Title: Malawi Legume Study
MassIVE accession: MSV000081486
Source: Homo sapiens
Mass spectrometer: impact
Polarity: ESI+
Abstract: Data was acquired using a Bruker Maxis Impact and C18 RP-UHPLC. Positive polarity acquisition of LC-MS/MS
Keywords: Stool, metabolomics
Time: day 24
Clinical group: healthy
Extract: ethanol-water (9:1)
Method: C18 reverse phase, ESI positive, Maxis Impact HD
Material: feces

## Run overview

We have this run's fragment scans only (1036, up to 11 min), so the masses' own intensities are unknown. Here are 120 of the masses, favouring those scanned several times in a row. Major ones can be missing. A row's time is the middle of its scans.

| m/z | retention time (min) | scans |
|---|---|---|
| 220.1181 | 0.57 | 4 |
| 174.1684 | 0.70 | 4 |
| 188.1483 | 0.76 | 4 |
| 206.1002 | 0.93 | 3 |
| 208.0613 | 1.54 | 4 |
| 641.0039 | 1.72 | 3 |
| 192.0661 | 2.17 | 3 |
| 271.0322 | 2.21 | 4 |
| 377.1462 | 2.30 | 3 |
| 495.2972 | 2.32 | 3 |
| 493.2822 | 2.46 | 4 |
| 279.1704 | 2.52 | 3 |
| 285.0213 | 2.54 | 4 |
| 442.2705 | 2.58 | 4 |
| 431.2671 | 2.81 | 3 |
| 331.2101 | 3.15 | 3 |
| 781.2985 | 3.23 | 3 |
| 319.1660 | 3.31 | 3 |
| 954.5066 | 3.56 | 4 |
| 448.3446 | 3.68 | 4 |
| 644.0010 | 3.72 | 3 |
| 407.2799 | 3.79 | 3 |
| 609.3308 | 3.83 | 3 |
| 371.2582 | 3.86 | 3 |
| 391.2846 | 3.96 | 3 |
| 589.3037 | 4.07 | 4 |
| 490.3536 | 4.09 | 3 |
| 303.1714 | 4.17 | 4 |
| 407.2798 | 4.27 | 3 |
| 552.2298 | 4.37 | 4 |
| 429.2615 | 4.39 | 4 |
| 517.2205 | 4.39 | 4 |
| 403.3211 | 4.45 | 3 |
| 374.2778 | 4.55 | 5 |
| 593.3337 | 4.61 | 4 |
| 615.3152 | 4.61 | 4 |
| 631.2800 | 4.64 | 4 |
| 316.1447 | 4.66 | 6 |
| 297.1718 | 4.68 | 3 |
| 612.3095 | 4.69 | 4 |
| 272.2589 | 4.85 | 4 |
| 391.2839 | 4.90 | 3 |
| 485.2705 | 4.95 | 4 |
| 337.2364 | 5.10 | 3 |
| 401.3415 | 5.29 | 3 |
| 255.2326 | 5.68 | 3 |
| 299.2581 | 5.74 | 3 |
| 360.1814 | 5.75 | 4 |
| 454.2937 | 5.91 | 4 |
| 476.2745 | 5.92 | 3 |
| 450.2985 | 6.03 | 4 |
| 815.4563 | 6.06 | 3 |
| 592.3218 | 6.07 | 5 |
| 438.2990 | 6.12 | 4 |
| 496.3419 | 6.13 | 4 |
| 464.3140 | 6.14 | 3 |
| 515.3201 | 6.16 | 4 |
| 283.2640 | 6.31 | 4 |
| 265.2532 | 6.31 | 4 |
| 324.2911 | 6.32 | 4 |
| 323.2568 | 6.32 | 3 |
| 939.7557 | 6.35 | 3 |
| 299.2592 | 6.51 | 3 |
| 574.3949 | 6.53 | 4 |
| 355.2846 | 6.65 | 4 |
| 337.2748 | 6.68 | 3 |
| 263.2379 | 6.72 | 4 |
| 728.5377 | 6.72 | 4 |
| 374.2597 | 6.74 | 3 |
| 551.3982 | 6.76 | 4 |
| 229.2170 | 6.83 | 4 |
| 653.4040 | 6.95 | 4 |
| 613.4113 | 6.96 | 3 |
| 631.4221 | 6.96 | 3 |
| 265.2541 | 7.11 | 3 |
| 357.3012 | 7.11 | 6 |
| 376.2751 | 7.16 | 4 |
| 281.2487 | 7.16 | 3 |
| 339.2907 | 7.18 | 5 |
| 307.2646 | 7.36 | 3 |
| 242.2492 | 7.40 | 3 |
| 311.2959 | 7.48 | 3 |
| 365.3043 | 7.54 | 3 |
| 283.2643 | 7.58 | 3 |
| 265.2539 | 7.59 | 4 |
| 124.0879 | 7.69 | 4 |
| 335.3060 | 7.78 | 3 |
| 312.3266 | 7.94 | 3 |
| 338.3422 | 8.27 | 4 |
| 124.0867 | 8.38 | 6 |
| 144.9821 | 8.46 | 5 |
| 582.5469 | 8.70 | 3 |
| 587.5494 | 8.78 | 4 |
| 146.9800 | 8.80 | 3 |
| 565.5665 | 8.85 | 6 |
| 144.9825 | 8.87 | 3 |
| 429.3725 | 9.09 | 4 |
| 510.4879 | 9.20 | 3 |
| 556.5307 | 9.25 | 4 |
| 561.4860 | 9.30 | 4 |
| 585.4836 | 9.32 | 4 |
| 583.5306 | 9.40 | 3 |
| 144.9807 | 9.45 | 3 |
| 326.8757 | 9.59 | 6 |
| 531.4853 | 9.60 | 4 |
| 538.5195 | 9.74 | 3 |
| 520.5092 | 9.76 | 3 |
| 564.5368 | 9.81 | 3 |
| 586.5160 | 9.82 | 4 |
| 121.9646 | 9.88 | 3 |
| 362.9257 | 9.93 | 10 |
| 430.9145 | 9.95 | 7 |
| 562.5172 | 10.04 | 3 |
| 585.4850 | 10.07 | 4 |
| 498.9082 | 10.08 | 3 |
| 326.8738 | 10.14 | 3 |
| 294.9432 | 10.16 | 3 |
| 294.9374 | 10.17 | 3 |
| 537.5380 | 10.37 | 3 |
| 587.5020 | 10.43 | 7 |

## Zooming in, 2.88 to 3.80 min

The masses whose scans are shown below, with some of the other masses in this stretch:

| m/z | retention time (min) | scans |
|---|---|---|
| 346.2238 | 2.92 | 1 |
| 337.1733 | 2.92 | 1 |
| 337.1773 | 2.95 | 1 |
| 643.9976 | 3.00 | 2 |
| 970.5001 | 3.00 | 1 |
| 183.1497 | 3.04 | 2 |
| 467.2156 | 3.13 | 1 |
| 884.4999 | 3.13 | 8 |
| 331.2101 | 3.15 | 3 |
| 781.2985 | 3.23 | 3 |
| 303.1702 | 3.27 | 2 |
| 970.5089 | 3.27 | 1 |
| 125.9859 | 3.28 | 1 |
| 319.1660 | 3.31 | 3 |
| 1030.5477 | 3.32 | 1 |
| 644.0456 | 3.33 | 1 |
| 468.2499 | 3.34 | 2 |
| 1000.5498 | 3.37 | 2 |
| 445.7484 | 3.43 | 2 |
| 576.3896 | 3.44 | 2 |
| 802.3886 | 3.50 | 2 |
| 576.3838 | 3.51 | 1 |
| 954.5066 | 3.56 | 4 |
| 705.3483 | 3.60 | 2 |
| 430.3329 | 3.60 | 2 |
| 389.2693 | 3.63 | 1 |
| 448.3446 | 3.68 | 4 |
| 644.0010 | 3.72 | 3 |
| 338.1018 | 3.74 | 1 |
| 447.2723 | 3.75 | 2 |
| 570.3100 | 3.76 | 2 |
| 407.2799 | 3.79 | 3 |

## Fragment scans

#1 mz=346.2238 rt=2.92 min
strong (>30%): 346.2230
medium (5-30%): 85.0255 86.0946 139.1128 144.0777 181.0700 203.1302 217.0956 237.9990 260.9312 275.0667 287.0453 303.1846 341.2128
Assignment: Composition C17H32NO6+; not identified further. A better scan would help confirm this.

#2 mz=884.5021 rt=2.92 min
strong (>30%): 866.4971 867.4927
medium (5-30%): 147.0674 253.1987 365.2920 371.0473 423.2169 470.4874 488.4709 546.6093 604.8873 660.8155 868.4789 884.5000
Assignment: Tentative composition C45H74NO16+. Estimated probability 0.52.
Annotated peaks: 365.2920 C19H41O6+; 423.2169 C26H31O5+; 488.4709 C29H62NO4+; 866.4971 C45H72NO15+; 884.5000 C45H74NO16+ (precursor)

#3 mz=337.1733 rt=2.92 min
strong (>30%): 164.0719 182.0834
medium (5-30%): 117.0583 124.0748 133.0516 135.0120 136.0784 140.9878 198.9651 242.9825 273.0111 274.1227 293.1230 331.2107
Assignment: Ion C17H25N2O5+, likely [M+H]+ of C17H24N2O5; structure open. A better scan would help confirm this. Estimated probability 0.70.
Annotated peaks: 124.0748 C7H10NO+; 164.0719 C9H10NO2+

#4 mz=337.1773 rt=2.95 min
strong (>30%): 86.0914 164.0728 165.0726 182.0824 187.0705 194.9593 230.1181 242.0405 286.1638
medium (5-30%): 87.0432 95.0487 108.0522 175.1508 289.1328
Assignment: Tentative composition C17H25N2O5+. A better scan would help confirm this.

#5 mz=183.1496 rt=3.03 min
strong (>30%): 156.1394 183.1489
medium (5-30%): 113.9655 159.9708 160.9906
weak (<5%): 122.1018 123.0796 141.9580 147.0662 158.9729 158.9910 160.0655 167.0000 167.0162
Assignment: Ion C10H19N2O+, likely [M+H]+ of C10H18N2O; structure open. Estimated probability 0.84.
Annotated peaks: 156.1394 C9H18NO+; 183.1489 C10H19N2O+ (precursor)

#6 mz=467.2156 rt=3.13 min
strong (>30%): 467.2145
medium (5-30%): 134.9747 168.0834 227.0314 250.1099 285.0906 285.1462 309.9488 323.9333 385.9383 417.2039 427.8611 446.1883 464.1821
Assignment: Tentative composition C24H32N2NaO6+. This ion alone may not settle the call.

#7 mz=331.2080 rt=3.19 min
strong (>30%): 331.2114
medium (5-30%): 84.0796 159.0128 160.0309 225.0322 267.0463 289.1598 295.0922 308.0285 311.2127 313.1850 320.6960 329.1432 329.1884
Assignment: Precursor loses C3H6 to 289.1598. Low-mass fragments fit 84.0796 C5H10N+. No formula scored well. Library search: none.

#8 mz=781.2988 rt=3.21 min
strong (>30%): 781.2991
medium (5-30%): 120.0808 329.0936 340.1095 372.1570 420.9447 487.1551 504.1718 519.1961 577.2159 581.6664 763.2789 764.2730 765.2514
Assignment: Precursor loses NH3 to 764.2730. Low-mass fragments fit 120.0808 C8H10N+. No formula scored well. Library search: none.

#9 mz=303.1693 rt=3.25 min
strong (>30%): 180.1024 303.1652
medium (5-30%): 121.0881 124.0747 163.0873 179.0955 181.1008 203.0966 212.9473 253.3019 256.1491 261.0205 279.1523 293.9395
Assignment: Ion C17H23N2O3+, likely [M+H]+ of C17H22N2O3; structure open. A better scan would help confirm this. Estimated probability 0.86.
Annotated peaks: 124.0747 C7H10NO+; 163.0873 C9H11N2O+; 180.1024 C10H14NO2+; 181.1008 C14H13+

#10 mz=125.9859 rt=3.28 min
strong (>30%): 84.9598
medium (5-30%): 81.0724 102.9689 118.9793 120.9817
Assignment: Probably not a sample metabolite as such: calcium adduct ion, CaC3H4NO2+. Estimated probability 0.65.

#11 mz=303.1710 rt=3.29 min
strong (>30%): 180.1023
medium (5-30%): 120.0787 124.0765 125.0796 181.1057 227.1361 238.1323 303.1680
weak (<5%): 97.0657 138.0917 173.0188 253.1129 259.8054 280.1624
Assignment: Tentative composition C17H23N2O3+. Estimated probability 0.53.
Annotated peaks: 97.0657 C6H9O+; 124.0765 C7H10NO+; 180.1023 C10H14NO2+; 303.1680 C17H23N2O3+ (precursor)

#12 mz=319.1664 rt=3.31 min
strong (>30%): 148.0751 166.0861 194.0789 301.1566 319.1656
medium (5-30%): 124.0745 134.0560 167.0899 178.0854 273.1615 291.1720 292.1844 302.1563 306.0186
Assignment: Ion C17H23N2O4+, likely [M+H]+ of C17H22N2O4; structure open. Estimated probability 0.88.
Annotated peaks: 148.0751 C9H10NO+; 166.0861 C9H12NO2+; 178.0854 C10H12NO2+; 273.1615 C16H21N2O2+; 291.1720 C16H23N2O3+; 301.1566 C17H21N2O3+; 319.1656 C17H23N2O4+ (precursor)

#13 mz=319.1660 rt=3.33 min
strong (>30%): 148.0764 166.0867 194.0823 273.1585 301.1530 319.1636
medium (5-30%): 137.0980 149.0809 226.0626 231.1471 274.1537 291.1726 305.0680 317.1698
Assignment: Ion C17H23N2O4+, likely [M+H]+ of C17H22N2O4; structure open. Estimated probability 0.72.
Annotated peaks: 148.0764 C9H10NO+; 166.0867 C9H12NO2+; 194.0823 C10H12NO3+; 273.1585 C16H21N2O2+; 291.1726 C16H23N2O3+; 301.1530 C17H21N2O3+; 319.1636 C17H23N2O4+ (precursor)
Candidates for C17H22N2O4 [M+H]+, with the chance of each: CCc1c(Cc2[nH]c(C(=O)O)c(C)c2CC)[nH]c(C(=O)O)c1C 23%; something else 77%

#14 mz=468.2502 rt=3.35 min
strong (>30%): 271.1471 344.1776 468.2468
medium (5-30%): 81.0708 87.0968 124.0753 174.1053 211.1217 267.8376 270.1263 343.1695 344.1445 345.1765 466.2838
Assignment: Low-mass fragments fit 81.0708 C6H9+. Candidate ion formulas, none certain: C26H34N3O5+ 0.09. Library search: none.

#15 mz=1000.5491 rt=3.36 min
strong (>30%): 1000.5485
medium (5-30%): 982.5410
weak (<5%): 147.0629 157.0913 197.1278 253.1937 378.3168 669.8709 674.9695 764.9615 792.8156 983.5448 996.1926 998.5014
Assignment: Tentative composition C50H82NO19+.

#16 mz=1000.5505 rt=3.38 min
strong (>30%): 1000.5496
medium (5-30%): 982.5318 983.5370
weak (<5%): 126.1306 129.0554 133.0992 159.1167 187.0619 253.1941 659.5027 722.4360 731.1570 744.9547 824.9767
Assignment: Tentative composition C50H82NO19+.

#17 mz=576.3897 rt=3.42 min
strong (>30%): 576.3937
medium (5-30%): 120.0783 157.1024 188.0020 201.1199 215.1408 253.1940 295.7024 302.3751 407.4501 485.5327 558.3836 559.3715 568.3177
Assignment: Tentative composition C33H54NO7+.

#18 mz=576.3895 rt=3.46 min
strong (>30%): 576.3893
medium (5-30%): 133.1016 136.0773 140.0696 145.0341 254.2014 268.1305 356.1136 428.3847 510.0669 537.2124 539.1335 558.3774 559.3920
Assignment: Tentative composition C33H54NO7+. A better scan would help confirm this.

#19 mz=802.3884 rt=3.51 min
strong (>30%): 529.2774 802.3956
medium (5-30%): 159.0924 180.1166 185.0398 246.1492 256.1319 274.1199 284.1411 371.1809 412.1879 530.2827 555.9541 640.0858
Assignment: Ion C40H52N9O9+, likely [M+H]+ of C40H51N9O9; structure open. A better scan would help confirm this. Estimated probability 0.86.
Annotated peaks: 159.0924 C10H11N2+; 246.1492 C15H20NO2+; 274.1199 C14H16N3O3+; 802.3956 C40H52N9O9+ (precursor)
Candidates for C40H51N9O9 [M+H]+, with the chance of each: CC(C)C(NC(=O)C(CCC(N)=O)NC(=O)C(Cc1c[nH]c2ccccc12)NC(=O)C1CCCN1C(=O)C(Cc1c[nH]c2ccccc12)NC(=O)C(N)CO)C(=O)O (in silico) 14%; something else 86%

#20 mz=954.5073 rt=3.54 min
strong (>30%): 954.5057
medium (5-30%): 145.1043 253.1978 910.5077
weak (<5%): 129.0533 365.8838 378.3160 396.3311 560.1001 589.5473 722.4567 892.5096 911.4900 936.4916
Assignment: Ion C48H76NO18+, likely [M+H]+ of C48H75NO18; structure open. A better scan would help confirm this. Estimated probability 0.85.
Annotated peaks: 253.1978 C19H25+; 378.3160 C27H40N+; 722.4567 C32H68NO16+; 892.5096 C47H74NO15+; 936.4916 C48H74NO17+; 954.5057 C48H76NO18+ (precursor)

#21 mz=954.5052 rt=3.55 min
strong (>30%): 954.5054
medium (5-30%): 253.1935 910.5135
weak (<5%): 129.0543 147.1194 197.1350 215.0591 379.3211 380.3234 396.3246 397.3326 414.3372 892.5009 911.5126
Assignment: Tentative composition C48H76NO18+. Estimated probability 0.57.
Annotated peaks: 129.0543 C6H9O3+; 253.1935 C19H25+; 379.3211 C24H43O3+; 397.3326 C24H45O4+; 414.3372 C27H44NO2+; 892.5009 C47H74NO15+; 910.5135 C47H76NO16+; 954.5054 C48H76NO18+ (precursor)

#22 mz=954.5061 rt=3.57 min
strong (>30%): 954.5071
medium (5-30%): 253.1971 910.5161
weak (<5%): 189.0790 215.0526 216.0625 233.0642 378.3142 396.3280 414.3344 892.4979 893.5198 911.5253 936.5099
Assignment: Ion C48H76NO18+, likely [M+H]+ of C48H75NO18; structure open. A better scan would help confirm this. Estimated probability 0.85.
Annotated peaks: 233.0642 C9H13O7+; 253.1971 C19H25+; 378.3142 C27H40N+; 396.3280 C27H42NO+; 910.5161 C47H76NO16+; 954.5071 C48H76NO18+ (precursor)

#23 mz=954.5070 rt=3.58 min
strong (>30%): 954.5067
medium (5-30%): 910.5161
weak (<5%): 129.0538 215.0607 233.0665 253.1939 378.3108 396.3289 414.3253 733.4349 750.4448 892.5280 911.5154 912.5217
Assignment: Ion C48H76NO18+, likely [M+H]+ of C48H75NO18; structure open. Estimated probability 0.85. Likely class: Steroids and steroid derivatives. A better scan would help confirm this.
Annotated peaks: 129.0538 C6H9O3+; 233.0665 C9H13O7+; 253.1939 C19H25+; 396.3289 C27H42NO+; 414.3253 C23H44NO5+; 733.4349 C37H65O14+; 910.5161 C47H76NO16+; 954.5067 C48H76NO18+ (precursor)

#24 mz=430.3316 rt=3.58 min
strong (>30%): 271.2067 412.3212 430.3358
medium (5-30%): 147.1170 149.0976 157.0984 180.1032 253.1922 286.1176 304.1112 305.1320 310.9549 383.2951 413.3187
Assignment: Composition C27H44NO3+; not identified further. Estimated probability 0.92.
Annotated peaks: 147.1170 C11H15+; 149.0976 C10H13O+; 180.1032 C10H14NO2+; 271.2067 C19H27O+; 383.2951 C26H39O2+; 412.3212 C27H42NO2+; 430.3358 C27H44NO3+ (precursor)

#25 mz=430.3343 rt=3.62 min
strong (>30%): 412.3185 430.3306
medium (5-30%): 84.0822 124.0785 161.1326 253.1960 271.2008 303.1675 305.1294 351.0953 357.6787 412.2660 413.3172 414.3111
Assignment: Tentative composition C27H44NO3+.

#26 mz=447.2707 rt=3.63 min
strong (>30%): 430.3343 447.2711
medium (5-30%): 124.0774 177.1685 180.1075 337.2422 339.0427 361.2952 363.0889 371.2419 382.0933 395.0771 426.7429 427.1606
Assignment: Low-mass fragments fit 124.0774 C7H10NO+. No formula scored well. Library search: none.

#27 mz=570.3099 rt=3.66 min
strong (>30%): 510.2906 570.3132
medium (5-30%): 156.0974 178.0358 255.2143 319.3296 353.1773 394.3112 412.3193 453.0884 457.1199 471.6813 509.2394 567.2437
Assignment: Ion C29H48NO8S+, likely [M+H]+ of C29H47NO8S; structure open. Estimated probability 0.90. Likely class: Steroids and steroid derivatives. A better scan would help confirm this.
Annotated peaks: 178.0358 C5H8NO6+; 255.2143 C16H31S+; 353.1773 C19H29O4S+; 510.2906 C27H44NO6S+; 570.3132 C29H48NO8S+ (precursor)

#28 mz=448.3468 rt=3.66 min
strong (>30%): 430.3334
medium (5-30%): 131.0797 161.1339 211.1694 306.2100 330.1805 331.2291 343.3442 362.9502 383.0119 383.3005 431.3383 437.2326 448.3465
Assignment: Composition C27H46NO4+; not identified further. A better scan would help confirm this. Estimated probability 0.94.
Annotated peaks: 161.1339 C12H17+; 211.1694 C13H23O2+; 331.2291 C21H31O3+; 430.3334 C27H44NO3+; 448.3465 C27H46NO4+ (precursor)

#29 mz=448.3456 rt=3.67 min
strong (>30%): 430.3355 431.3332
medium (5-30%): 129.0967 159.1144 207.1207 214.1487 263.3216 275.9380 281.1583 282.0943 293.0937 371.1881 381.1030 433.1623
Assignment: Composition C27H46NO4+; not identified further. A better scan would help confirm this. Much of the strong signal is not assigned to this ion.

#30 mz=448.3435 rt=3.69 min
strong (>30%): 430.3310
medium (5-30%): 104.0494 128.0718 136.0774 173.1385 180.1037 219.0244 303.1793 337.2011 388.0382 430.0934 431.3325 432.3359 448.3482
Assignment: Tentative composition C27H46NO4+. Estimated probability 0.82.
Annotated peaks: 104.0494 C7H6N+; 128.0718 C6H10NO2+; 136.0774 C8H10NO+; 180.1037 C10H14NO2+; 430.3310 C27H44NO3+; 448.3482 C27H46NO4+ (precursor)

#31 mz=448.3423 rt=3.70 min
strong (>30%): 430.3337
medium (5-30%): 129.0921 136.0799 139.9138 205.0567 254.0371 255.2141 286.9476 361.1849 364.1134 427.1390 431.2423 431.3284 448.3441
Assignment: Tentative composition C27H46NO4+. Estimated probability 0.80.
Annotated peaks: 129.0921 C7H13O2+; 430.3337 C27H44NO3+; 448.3441 C27H46NO4+ (precursor)

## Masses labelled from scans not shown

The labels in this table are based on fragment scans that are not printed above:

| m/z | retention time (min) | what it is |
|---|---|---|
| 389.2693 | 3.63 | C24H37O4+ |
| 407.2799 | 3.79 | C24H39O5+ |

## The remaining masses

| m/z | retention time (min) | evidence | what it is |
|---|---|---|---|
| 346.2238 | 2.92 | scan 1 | probably C17H32NO6+ |
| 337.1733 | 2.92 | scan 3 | probably C17H24N2O5 [M+H]+ |
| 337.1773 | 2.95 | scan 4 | tentatively C17H25N2O5+ |
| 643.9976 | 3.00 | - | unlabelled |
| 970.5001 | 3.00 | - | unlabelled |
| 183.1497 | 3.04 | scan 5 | probably C10H18N2O [M+H]+ |
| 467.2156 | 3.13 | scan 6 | tentatively C24H32N2NaO6+ |
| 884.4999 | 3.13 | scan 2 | tentatively C45H74NO16+ |
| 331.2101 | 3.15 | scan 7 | unlabelled |
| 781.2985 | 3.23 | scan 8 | unlabelled |
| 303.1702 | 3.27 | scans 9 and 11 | probably C17H22N2O3 [M+H]+ |
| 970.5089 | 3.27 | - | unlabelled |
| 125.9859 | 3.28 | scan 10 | probably a calcium adduct ion |
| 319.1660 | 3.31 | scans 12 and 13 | probably C17H22N2O4 [M+H]+ |
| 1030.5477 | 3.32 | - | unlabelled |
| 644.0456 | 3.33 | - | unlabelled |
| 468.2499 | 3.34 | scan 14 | unlabelled |
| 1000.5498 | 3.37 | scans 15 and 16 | tentatively C50H82NO19+ |
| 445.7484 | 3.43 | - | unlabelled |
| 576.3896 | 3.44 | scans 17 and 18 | tentatively C33H54NO7+ |
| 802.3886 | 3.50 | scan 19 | probably C40H51N9O9 [M+H]+ |
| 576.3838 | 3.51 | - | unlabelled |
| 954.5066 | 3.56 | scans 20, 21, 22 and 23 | probably C48H75NO18 [M+H]+ |
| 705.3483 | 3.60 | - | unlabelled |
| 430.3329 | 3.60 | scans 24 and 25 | C27H44NO3+ |
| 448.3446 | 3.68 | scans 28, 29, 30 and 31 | probably C27H46NO4+ |
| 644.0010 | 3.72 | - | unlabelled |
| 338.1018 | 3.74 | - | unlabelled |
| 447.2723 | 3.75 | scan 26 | unlabelled |
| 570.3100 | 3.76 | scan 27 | probably C29H47NO8S [M+H]+ |